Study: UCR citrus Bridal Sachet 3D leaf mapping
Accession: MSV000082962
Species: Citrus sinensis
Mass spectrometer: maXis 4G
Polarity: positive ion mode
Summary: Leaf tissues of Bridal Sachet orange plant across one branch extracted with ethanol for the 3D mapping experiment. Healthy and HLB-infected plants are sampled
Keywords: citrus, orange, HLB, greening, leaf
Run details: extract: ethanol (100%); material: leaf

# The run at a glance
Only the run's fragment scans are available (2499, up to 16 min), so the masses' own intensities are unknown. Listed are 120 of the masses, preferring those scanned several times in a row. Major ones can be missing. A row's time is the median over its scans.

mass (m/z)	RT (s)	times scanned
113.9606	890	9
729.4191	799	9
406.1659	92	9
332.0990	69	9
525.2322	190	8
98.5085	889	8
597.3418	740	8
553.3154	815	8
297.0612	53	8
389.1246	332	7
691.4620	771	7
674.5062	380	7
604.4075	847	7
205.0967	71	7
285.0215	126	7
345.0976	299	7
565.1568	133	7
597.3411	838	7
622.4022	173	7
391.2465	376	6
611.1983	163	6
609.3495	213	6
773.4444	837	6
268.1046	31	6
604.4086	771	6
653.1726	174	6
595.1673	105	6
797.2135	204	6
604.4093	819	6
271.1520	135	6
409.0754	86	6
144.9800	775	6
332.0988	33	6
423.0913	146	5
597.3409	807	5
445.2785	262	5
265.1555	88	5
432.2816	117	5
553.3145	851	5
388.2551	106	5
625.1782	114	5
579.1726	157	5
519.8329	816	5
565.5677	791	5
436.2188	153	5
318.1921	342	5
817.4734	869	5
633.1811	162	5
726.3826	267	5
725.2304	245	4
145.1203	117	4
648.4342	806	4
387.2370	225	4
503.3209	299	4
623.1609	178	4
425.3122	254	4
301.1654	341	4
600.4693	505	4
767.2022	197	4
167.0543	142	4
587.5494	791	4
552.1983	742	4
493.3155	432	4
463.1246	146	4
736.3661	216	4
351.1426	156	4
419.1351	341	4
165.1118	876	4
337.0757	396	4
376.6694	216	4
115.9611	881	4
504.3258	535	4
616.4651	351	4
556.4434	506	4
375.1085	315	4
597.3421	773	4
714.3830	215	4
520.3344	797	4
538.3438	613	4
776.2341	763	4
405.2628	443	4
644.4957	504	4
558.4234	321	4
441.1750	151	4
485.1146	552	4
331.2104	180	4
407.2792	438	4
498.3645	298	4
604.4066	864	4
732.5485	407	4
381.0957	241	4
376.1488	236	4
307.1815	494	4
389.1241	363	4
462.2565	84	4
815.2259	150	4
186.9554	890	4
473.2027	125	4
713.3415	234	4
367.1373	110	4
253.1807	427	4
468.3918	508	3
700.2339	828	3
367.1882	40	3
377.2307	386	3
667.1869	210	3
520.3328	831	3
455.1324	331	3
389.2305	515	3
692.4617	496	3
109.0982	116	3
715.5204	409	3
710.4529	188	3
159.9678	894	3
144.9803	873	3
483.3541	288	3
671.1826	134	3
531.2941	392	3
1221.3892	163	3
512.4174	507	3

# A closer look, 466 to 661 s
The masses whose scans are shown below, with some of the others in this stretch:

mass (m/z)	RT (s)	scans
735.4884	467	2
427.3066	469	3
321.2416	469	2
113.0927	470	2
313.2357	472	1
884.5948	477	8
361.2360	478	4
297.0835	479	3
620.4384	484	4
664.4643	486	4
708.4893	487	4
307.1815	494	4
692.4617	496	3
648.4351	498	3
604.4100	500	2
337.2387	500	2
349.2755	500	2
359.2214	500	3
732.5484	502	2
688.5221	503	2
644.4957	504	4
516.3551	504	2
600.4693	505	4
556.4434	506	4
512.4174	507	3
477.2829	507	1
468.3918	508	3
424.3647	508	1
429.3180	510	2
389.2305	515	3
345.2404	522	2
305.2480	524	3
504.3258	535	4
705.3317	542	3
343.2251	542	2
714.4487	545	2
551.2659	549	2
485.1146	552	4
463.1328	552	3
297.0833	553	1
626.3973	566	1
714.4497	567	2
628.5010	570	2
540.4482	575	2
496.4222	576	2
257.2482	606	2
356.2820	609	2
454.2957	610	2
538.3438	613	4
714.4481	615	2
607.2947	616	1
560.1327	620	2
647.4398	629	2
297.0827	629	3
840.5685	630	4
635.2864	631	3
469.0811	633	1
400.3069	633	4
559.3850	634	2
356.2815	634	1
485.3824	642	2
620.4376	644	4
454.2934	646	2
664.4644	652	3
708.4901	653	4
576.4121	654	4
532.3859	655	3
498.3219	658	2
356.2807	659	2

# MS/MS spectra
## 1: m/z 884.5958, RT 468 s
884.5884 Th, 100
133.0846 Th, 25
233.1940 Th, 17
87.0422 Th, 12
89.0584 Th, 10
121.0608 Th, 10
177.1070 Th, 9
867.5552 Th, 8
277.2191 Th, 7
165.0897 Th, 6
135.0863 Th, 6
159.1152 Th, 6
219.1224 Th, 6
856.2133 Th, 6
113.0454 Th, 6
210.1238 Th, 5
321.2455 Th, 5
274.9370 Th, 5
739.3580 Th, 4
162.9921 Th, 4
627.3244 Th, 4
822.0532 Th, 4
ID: By mass alone: 89.0584 C4H9O2+, 87.0422 C4H7O2+. Commonly read as 89.0584 (polyethylene glycol unit), though other structures fit.

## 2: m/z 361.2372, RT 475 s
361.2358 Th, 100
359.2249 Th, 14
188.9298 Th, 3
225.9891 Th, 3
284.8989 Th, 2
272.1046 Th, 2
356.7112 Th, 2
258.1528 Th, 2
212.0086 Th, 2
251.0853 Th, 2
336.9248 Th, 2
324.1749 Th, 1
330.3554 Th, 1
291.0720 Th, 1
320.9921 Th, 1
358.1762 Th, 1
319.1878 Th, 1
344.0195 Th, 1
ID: Best ion formula, uncertain: C20H34NaO4+. A better scan would help confirm this.

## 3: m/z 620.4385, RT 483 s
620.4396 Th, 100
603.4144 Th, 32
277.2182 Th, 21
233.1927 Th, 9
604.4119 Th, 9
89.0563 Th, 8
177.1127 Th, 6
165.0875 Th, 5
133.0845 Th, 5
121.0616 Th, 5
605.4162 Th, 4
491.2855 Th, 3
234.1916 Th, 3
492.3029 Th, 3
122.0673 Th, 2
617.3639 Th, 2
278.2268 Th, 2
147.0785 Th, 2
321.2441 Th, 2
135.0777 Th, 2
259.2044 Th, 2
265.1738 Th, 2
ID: Ion formula C32H62NO10+; adduct and structure open. A better scan would help confirm this.

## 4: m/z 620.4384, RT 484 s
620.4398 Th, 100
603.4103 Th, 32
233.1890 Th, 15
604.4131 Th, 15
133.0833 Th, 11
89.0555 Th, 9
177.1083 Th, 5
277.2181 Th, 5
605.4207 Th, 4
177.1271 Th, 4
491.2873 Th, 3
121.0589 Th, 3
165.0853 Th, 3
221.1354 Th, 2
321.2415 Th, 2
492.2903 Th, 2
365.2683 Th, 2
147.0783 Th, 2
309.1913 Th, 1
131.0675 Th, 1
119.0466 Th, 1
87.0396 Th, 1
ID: Peaks explained: 603.4103 C32H59O10+, 233.1890 C16H25O+, 177.1271 C12H17O+. Tentatively Igepal CA, CC(C)(C)CC(C)(C)c1ccc(OCCOCCOCCOCCOCCOCCOCCOCCOCCO)cc1 (C32H58O10, [M+NH4]+). Likely class: Benzene and substituted derivatives.
Candidates for C32H58O10 [M+NH4]+, with the chance of each:
  Igepal CA, CC(C)(C)CC(C)(C)c1ccc(OCCOCCOCCOCCOCCOCCOCCOCCOCCO)cc1, p=58%
  CCCCCCCCc1ccc(OCCOCCOCCOCCOCCOCCOCCOCCOCCO)cc1, p=13%
  not listed, p=29%

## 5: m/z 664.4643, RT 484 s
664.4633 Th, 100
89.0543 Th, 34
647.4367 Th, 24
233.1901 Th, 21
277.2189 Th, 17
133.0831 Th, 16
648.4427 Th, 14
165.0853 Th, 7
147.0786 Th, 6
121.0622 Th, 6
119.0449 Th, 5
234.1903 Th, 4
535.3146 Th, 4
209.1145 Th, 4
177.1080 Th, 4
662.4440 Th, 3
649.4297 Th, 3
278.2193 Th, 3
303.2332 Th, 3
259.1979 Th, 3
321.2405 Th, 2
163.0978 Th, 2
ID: Best ion formula, uncertain: C34H66NO11+. A better scan would help confirm this.

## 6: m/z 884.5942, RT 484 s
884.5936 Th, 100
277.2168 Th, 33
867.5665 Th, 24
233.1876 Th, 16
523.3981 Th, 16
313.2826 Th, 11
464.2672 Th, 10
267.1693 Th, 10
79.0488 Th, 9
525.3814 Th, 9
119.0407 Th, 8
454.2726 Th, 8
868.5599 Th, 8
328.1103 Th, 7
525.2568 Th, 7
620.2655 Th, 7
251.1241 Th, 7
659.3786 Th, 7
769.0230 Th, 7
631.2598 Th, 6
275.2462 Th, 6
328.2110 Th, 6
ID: Neutral losses: NH3 to 867.5665.

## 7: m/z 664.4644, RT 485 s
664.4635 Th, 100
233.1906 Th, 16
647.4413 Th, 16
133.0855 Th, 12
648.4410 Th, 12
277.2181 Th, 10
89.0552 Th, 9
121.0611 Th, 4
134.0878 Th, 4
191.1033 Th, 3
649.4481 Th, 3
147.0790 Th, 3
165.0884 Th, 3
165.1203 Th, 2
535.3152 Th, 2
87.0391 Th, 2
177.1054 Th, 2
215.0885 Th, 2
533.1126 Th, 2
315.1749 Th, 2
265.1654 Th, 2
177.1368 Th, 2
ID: Best ion formula, uncertain: C34H66NO11+. A better scan would help confirm this.

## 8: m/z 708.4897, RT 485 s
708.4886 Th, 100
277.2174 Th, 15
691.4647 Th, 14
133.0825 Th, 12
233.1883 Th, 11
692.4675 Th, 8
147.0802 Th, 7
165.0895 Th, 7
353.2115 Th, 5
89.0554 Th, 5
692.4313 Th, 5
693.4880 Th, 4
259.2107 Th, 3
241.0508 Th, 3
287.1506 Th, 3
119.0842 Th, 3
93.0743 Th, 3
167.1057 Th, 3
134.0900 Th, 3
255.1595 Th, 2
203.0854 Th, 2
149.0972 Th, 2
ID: Ion C36H70NO12+, likely [M+NH4]+ of C36H66O12; structure open. A better scan would help confirm this.
Candidates for C36H66O12 [M+NH4]+, with the chance of each:
  Octoxynol-11, CC(C)(C)CC(C)(C)c1ccc(OCCOCCOCCOCCOCCOCCOCCOCCOCCOCCOCCO)cc1, p=20%
  CCCCCCCCc1ccc(OCCOCCOCCOCCOCCOCCOCCOCCOCCOCCOCCO)cc1, p=12%
  not listed, p=68%

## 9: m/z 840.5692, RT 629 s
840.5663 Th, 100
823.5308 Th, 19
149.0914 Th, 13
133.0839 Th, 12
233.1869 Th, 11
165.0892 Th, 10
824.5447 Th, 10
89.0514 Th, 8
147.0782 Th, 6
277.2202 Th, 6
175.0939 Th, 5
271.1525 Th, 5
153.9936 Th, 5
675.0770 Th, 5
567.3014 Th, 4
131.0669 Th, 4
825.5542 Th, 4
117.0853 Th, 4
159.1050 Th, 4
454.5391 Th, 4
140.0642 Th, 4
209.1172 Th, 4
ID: Ion formula C42H82NO15+; adduct and structure open. A better scan would help confirm this.

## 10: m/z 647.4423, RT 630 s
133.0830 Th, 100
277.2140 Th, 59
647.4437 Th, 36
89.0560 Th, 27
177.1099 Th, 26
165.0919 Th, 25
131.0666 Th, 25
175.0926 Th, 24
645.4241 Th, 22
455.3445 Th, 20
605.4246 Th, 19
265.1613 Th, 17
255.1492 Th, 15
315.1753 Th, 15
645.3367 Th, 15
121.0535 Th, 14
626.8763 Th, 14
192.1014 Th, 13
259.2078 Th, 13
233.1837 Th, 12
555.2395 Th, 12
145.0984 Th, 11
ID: Best ion formula, uncertain: C34H63O11+. A better scan would help confirm this. Much of the strong signal is not assigned to this ion.

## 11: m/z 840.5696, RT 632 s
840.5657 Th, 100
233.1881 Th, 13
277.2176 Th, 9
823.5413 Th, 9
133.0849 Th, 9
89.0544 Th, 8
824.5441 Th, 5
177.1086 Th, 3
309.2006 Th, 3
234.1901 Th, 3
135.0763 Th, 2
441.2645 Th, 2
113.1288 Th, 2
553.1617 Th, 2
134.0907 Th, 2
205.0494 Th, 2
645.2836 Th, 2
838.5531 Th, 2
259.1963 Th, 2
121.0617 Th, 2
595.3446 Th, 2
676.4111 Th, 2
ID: Best ion formula, uncertain: C42H82NO15+. A better scan would help confirm this.
Candidates for C42H78O15 [M+NH4]+, with the chance of each:
  Triton X-100.14, CC(C)(C)CC(C)(C)c1ccc(OCCOCCOCCOCCOCCOCCOCCOCCOCCOCCOCCOCCOCCOCCO)cc1, p=10%
  CCCCCCCCc1ccc(OCCOCCOCCOCCOCCOCCOCCOCCOCCOCCOCCOCCOCCOCCO)cc1, p=6%
  not listed, p=84%

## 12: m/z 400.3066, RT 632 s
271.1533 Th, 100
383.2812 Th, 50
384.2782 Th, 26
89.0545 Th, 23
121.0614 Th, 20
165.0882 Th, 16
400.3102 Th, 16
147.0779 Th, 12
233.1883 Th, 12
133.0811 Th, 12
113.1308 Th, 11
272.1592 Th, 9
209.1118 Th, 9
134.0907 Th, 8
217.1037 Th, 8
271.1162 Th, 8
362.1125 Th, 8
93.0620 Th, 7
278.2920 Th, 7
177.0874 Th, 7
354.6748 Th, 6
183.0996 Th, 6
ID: Peaks explained: 383.2812 C22H39O5+, 271.1533 C14H23O5+, 113.1308 C8H17+. Tentatively misoprostol, CCCCC(C)(O)CC=CC1C(O)CC(=O)C1CCCCCCC(=O)OC (C22H38O5, [M+NH4]+).
Candidates for C22H38O5 [M+NH4]+, with the chance of each:
  misoprostol, CCCCC(C)(O)CC=CC1C(O)CC(=O)C1CCCCCCC(=O)OC, p=58%
  not listed, p=42%

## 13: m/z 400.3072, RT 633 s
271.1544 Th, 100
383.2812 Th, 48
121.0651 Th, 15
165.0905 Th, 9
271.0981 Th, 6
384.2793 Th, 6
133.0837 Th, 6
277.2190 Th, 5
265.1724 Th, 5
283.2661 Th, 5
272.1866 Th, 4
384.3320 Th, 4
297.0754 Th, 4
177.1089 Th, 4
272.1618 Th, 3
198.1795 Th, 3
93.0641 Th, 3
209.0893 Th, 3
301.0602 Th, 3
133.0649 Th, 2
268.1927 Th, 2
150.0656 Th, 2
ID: Assigned ions: 383.2812 C22H39O5+, 271.1544 C14H23O5+, 165.0905 C10H13O2+, 121.0651 C8H9O+. Tentatively Triton X-45(n=4), CC(C)(C)CC(C)(C)c1ccc(OCCOCCOCCOCCO)cc1 (C22H38O5, [M+NH4]+). Likely class: Benzene and substituted derivatives.
Candidates for C22H38O5 [M+NH4]+, with the chance of each:
  Triton X-45(n=4), CC(C)(C)CC(C)(C)c1ccc(OCCOCCOCCOCCO)cc1, p=66%
  CCCCCC(C)(C)c1ccc(OCCOCCOCCOCCO)cc1, p=3%
  not listed, p=31%

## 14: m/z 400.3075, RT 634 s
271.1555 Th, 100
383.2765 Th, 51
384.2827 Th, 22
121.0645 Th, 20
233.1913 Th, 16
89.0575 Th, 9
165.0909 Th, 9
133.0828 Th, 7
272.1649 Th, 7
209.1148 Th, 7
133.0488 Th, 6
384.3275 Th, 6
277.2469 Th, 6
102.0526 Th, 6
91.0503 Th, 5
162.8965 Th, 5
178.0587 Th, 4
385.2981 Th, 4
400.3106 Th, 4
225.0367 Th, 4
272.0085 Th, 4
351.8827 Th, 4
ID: Fragment formulas: 383.2765 C22H39O5+, 271.1555 C14H23O5+, 209.1148 C12H17O3+, 165.0909 C10H13O2+, 133.0488 C5H9O4+, 121.0645 C8H9O+. Tentatively Triton X-45(n=4), CC(C)(C)CC(C)(C)c1ccc(OCCOCCOCCOCCO)cc1 (C22H38O5, [M+NH4]+). Likely class: Benzene and substituted derivatives.
Candidates for C22H38O5 [M+NH4]+, with the chance of each:
  Triton X-45(n=4), CC(C)(C)CC(C)(C)c1ccc(OCCOCCOCCOCCO)cc1, p=68%
  not listed, p=32%

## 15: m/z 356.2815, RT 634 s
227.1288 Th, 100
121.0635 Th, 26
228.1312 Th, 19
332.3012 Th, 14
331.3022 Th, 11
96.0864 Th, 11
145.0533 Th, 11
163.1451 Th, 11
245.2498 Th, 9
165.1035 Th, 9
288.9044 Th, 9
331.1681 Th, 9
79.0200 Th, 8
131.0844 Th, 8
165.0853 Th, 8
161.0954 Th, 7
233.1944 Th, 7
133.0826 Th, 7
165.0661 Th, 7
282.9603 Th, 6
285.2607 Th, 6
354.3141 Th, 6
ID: [M+NH4]+ of C20H34O4, probably CC(C)(C)CC(C)(C)c1ccc(OCCOCCOCCO)cc1. Likely class: Benzene and substituted derivatives. A better scan would help confirm this.
Candidates for C20H34O4 [M+NH4]+, with the chance of each:
  CC(C)(C)CC(C)(C)c1ccc(OCCOCCOCCO)cc1, p=71%
  not listed, p=29%

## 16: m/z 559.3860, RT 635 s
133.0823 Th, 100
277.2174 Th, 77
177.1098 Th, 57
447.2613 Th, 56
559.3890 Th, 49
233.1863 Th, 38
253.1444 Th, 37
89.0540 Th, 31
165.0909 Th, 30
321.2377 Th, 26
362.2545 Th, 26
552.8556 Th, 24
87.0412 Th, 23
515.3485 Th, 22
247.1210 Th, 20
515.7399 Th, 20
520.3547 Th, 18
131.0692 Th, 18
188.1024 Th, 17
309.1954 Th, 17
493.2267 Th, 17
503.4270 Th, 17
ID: Best ion formula, uncertain: C30H55O9+. A better scan would help confirm this. Much of the strong signal is not assigned to this ion.

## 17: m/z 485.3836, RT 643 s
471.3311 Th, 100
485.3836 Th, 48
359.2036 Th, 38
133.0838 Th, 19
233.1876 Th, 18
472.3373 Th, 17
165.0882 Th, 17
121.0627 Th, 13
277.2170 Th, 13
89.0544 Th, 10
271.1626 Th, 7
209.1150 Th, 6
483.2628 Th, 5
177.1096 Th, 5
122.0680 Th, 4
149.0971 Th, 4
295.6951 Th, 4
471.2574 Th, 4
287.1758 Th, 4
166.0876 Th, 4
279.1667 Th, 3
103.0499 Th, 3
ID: Ion formula C26H54NaO6+; adduct and structure open. This ion alone may not settle the call. Much of the strong signal is not assigned to this ion.

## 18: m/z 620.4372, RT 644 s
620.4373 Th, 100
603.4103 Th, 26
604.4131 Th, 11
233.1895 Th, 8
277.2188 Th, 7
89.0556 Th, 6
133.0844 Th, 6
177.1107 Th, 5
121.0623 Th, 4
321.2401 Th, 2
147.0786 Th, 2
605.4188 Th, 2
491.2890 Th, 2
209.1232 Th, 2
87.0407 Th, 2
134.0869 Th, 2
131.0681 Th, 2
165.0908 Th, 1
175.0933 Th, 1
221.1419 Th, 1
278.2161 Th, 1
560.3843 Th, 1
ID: Fragments: 603.4103 C32H59O10+, 321.2401 C20H33O3+, 233.1895 C16H25O+, 177.1107 C8H17O4+, 147.0786 C10H11O+, 133.0844 C6H13O3+. Tentatively Igepal CA, CC(C)(C)CC(C)(C)c1ccc(OCCOCCOCCOCCOCCOCCOCCOCCOCCO)cc1 (C32H58O10, [M+NH4]+). Likely class: Benzene and substituted derivatives.
Candidates for C32H58O10 [M+NH4]+, with the chance of each:
  Igepal CA, CC(C)(C)CC(C)(C)c1ccc(OCCOCCOCCOCCOCCOCCOCCOCCOCCO)cc1, p=58%
  CCCCCCCCc1ccc(OCCOCCOCCOCCOCCOCCOCCOCCOCCO)cc1, p=13%
  not listed, p=29%

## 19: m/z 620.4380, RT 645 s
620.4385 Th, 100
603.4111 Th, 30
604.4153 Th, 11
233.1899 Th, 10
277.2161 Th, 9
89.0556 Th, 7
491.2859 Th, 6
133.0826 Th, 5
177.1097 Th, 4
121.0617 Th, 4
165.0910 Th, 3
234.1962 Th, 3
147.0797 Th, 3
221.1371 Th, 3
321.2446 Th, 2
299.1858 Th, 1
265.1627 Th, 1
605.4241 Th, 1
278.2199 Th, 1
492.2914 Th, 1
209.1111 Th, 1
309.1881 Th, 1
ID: Tentatively Igepal CA, CC(C)(C)CC(C)(C)c1ccc(OCCOCCOCCOCCOCCOCCOCCOCCOCCO)cc1 (C32H58O10, [M+NH4]+). Likely class: Benzene and substituted derivatives.
Candidates for C32H58O10 [M+NH4]+, with the chance of each:
  Igepal CA, CC(C)(C)CC(C)(C)c1ccc(OCCOCCOCCOCCOCCOCCOCCOCCOCCO)cc1, p=59%
  CCCCCCCCc1ccc(OCCOCCOCCOCCOCCOCCOCCOCCOCCO)cc1, p=13%
  not listed, p=28%

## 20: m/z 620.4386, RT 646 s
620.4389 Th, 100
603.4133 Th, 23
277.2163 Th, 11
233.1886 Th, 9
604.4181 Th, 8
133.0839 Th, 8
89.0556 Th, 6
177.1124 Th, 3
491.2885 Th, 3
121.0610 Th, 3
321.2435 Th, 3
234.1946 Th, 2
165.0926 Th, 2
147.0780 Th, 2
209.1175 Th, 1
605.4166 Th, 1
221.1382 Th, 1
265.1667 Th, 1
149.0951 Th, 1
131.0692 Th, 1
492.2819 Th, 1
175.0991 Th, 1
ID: Fragment formulas: 603.4133 C32H59O10+, 277.2163 C18H29O2+, 233.1886 C16H25O+, 209.1175 C12H17O3+, 177.1124 C8H17O4+, 133.0839 C6H13O3+. Tentatively Igepal CA, CC(C)(C)CC(C)(C)c1ccc(OCCOCCOCCOCCOCCOCCOCCOCCOCCO)cc1 (C32H58O10, [M+NH4]+). Likely class: Benzene and substituted derivatives.
Candidates for C32H58O10 [M+NH4]+, with the chance of each:
  Igepal CA, CC(C)(C)CC(C)(C)c1ccc(OCCOCCOCCOCCOCCOCCOCCOCCOCCO)cc1, p=59%
  CCCCCCCCc1ccc(OCCOCCOCCOCCOCCOCCOCCOCCOCCO)cc1, p=13%
  not listed, p=28%

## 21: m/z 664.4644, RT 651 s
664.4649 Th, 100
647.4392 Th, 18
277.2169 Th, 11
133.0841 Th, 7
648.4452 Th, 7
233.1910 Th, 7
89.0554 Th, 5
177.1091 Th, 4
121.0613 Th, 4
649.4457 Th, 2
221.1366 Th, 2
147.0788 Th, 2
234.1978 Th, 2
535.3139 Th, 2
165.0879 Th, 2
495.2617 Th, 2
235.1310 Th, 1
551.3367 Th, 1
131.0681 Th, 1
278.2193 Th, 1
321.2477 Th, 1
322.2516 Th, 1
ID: Fragment formulas: 647.4392 C34H63O11+, 277.2169 C18H29O2+, 133.0841 C6H13O3+. Tentatively Oxtoxynol-10, CC(C)(C)CC(C)(C)c1ccc(OCCOCCOCCOCCOCCOCCOCCOCCOCCOCCO)cc1 (C34H62O11, [M+NH4]+). Likely class: Benzene and substituted derivatives.
Candidates for C34H62O11 [M+NH4]+, with the chance of each:
  Oxtoxynol-10, CC(C)(C)CC(C)(C)c1ccc(OCCOCCOCCOCCOCCOCCOCCOCCOCCOCCO)cc1, p=59%
  CCCCCCCCc1ccc(OCCOCCOCCOCCOCCOCCOCCOCCOCCOCCO)cc1, p=10%
  CCCCCC(C)(C)c1ccc(OCCOCCOCCOCCOCCOCCOCCOCCOCCOCCO)cc1, p=4%
  not listed, p=27%

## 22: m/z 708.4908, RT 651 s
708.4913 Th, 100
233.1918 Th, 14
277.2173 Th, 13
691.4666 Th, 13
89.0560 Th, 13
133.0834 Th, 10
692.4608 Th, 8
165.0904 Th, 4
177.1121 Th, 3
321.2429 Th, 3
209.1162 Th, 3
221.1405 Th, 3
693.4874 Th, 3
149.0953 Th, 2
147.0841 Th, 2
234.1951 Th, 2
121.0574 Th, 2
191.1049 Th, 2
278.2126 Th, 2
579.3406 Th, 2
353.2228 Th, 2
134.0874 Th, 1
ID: Assigned ions: 691.4666 C36H67O12+, 277.2173 C18H29O2+. Ion formula C36H70NO12+; adduct and structure open.

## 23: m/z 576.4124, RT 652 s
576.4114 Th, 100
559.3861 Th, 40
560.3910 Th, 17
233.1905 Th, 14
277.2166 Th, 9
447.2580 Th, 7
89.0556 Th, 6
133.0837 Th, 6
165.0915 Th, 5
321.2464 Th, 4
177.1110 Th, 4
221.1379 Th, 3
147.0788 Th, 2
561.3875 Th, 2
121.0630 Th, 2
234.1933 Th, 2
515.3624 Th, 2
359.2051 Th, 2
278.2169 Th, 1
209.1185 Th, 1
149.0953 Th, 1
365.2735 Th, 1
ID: Assigned ions: 559.3861 C30H55O9+, 447.2580 C22H39O9+, 277.2166 C18H29O2+, 233.1905 C16H25O+. [M+NH4]+ of C30H54O9, probably Anapoe-X-114, CC(C)(C)CC(C)(C)c1ccc(OCCOCCOCCOCCOCCOCCOCCOCCO)cc1. Likely class: Benzene and substituted derivatives.
Candidates for C30H54O9 [M+NH4]+, with the chance of each:
  Anapoe-X-114, CC(C)(C)CC(C)(C)c1ccc(OCCOCCOCCOCCOCCOCCOCCOCCO)cc1, p=74%
  CCCCCCCCc1ccc(OCCOCCOCCOCCOCCOCCOCCOCCO)cc1, p=4%
  not listed, p=22%

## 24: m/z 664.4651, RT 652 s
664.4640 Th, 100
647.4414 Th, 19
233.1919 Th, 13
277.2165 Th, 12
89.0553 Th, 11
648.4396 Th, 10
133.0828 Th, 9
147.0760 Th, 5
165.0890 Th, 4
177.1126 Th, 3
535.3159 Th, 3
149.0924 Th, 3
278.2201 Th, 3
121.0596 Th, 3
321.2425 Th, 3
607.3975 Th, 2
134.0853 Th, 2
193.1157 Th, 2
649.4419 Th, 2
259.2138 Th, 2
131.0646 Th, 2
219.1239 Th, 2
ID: Ion formula C34H66NO11+; adduct and structure open. A better scan would help confirm this.

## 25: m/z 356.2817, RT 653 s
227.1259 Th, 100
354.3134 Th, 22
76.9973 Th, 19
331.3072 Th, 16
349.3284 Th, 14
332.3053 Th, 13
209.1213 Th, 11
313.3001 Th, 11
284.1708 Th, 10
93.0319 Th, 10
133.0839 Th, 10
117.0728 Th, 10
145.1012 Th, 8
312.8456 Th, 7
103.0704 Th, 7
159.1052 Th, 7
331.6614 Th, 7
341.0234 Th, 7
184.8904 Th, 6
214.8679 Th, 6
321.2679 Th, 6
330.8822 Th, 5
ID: Best ion formula, uncertain: C20H38NO4+. A better scan would help confirm this.

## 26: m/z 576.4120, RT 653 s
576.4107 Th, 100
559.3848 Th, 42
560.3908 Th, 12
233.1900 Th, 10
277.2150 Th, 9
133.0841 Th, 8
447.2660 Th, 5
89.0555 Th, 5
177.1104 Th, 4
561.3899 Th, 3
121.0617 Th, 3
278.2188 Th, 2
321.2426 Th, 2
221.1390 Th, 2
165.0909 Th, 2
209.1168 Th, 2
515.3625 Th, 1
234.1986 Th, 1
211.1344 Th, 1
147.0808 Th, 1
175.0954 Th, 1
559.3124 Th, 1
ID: Fragment formulas: 559.3848 C30H55O9+, 233.1900 C16H25O+. [M+NH4]+ of C30H54O9, probably Anapoe-X-114, CC(C)(C)CC(C)(C)c1ccc(OCCOCCOCCOCCOCCOCCOCCOCCO)cc1. Likely class: Benzene and substituted derivatives.
Candidates for C30H54O9 [M+NH4]+, with the chance of each:
  Anapoe-X-114, CC(C)(C)CC(C)(C)c1ccc(OCCOCCOCCOCCOCCOCCOCCOCCO)cc1, p=74%
  CCCCCCCCc1ccc(OCCOCCOCCOCCOCCOCCOCCOCCO)cc1, p=4%
  not listed, p=22%

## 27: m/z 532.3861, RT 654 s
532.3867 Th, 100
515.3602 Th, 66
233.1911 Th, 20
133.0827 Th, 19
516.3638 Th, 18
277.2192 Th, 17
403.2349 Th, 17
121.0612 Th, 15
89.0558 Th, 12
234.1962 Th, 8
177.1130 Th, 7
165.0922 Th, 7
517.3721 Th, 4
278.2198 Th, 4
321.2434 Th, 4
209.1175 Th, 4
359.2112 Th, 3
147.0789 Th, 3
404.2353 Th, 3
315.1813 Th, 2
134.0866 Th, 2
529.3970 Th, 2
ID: Fragments: 515.3602 C28H51O8+, 403.2349 C20H35O8+, 233.1911 C16H25O+, 209.1175 C12H17O3+. [M+NH4]+ of C28H50O8, probably CC(C)(C)CC(C)(C)c1ccc(OCCOCCOCCOCCOCCOCCOCCO)cc1. Likely class: Benzene and substituted derivatives.
Candidates for C28H50O8 [M+NH4]+, with the chance of each:
  CC(C)(C)CC(C)(C)c1ccc(OCCOCCOCCOCCOCCOCCOCCO)cc1, p=76%
  CCCCCC(C)(C)c1ccc(OCCOCCOCCOCCOCCOCCOCCO)cc1, p=4%
  not listed, p=20%

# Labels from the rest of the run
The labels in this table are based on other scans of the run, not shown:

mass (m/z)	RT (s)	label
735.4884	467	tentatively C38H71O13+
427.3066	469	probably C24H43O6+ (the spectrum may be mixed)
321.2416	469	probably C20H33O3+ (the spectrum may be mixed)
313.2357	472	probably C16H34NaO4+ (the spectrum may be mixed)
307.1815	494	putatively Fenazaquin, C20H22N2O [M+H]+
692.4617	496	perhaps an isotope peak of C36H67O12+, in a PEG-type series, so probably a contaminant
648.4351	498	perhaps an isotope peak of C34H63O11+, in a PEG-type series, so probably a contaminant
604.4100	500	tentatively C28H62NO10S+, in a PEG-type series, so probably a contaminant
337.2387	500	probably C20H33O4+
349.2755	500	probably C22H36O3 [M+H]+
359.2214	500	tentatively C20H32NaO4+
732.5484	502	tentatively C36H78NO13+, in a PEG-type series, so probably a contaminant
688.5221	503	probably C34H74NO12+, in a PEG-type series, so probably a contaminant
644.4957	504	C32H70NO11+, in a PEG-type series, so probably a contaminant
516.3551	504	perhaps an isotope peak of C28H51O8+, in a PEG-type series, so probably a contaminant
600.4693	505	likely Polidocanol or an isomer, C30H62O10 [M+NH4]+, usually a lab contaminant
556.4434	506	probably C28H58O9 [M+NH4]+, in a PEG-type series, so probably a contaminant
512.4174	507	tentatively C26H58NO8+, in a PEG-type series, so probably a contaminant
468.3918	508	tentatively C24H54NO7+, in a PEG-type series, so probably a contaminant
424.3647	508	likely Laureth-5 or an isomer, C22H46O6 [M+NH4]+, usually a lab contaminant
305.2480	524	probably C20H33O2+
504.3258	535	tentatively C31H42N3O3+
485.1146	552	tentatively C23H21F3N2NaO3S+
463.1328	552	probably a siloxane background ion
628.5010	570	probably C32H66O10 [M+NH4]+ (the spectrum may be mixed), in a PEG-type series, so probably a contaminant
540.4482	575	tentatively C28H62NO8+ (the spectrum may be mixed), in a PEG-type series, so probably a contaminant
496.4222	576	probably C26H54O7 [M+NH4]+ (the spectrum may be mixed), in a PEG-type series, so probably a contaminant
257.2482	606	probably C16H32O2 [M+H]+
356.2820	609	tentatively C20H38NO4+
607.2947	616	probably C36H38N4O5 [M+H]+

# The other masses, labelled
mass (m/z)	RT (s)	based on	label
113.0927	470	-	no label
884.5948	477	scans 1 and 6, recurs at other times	no label (perhaps background, or a peak's tail)
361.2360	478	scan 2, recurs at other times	tentatively C20H34NaO4+ (perhaps background, or a peak's tail)
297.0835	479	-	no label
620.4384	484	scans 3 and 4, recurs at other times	tentatively Igepal CA, C32H58O10 [M+NH4]+, usually a lab contaminant (perhaps background, or a peak's tail)
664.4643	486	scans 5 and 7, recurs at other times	tentatively C34H66NO11+ (perhaps background, or a peak's tail)
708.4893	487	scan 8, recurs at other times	probably C36H66O12 [M+NH4]+ (perhaps background, or a peak's tail)
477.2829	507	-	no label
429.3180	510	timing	probably [M+Na]+ of the molecule that gives 424.3647 (likely Laureth-5 or an isomer), usually a lab contaminant
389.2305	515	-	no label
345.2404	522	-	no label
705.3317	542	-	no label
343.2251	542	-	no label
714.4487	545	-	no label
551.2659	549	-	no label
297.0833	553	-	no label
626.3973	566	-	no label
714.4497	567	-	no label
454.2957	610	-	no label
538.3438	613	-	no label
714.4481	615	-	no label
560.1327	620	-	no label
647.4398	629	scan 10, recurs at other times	tentatively C34H63O11+ (the spectrum may be mixed) (perhaps background, or a peak's tail)
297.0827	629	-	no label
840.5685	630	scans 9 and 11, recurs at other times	probably C42H82NO15+ (perhaps background, or a peak's tail)
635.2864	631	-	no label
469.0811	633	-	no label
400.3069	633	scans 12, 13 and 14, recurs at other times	tentatively misoprostol, C22H38O5 [M+NH4]+ (perhaps background, or a peak's tail)
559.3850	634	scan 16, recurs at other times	tentatively C30H55O9+ (the spectrum may be mixed) (perhaps background, or a peak's tail)
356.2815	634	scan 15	likely CC(C)(C)CC(C)(C)c1ccc(OCCOCCOCCO)cc1, C20H34O4 [M+NH4]+, usually a lab contaminant
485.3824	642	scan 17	probably C26H54NaO6+ (the spectrum may be mixed)
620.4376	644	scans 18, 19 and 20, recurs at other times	tentatively Igepal CA, C32H58O10 [M+NH4]+, usually a lab contaminant (perhaps background, or a peak's tail)
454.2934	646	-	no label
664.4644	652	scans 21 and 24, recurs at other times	tentatively Oxtoxynol-10, C34H62O11 [M+NH4]+, usually a lab contaminant (perhaps background, or a peak's tail)
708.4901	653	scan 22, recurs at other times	C36H70NO12+ (perhaps background, or a peak's tail)
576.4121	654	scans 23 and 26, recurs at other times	likely Anapoe-X-114, C30H54O9 [M+NH4]+, usually a lab contaminant (perhaps background, or a peak's tail)
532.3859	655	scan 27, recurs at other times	likely CC(C)(C)CC(C)(C)c1ccc(OCCOCCOCCOCCOCCOCCOCCO)cc1, C28H50O8 [M+NH4]+, usually a lab contaminant (perhaps background, or a peak's tail)
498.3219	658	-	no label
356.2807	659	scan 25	tentatively C20H38NO4+

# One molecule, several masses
- At 508 s, 2 masses probably come from one molecule, likely Laureth-5 or an isomer (C22H46O6), usually a lab contaminant: 424.3647 [M+NH4]+ and 429.3180 [M+Na]+.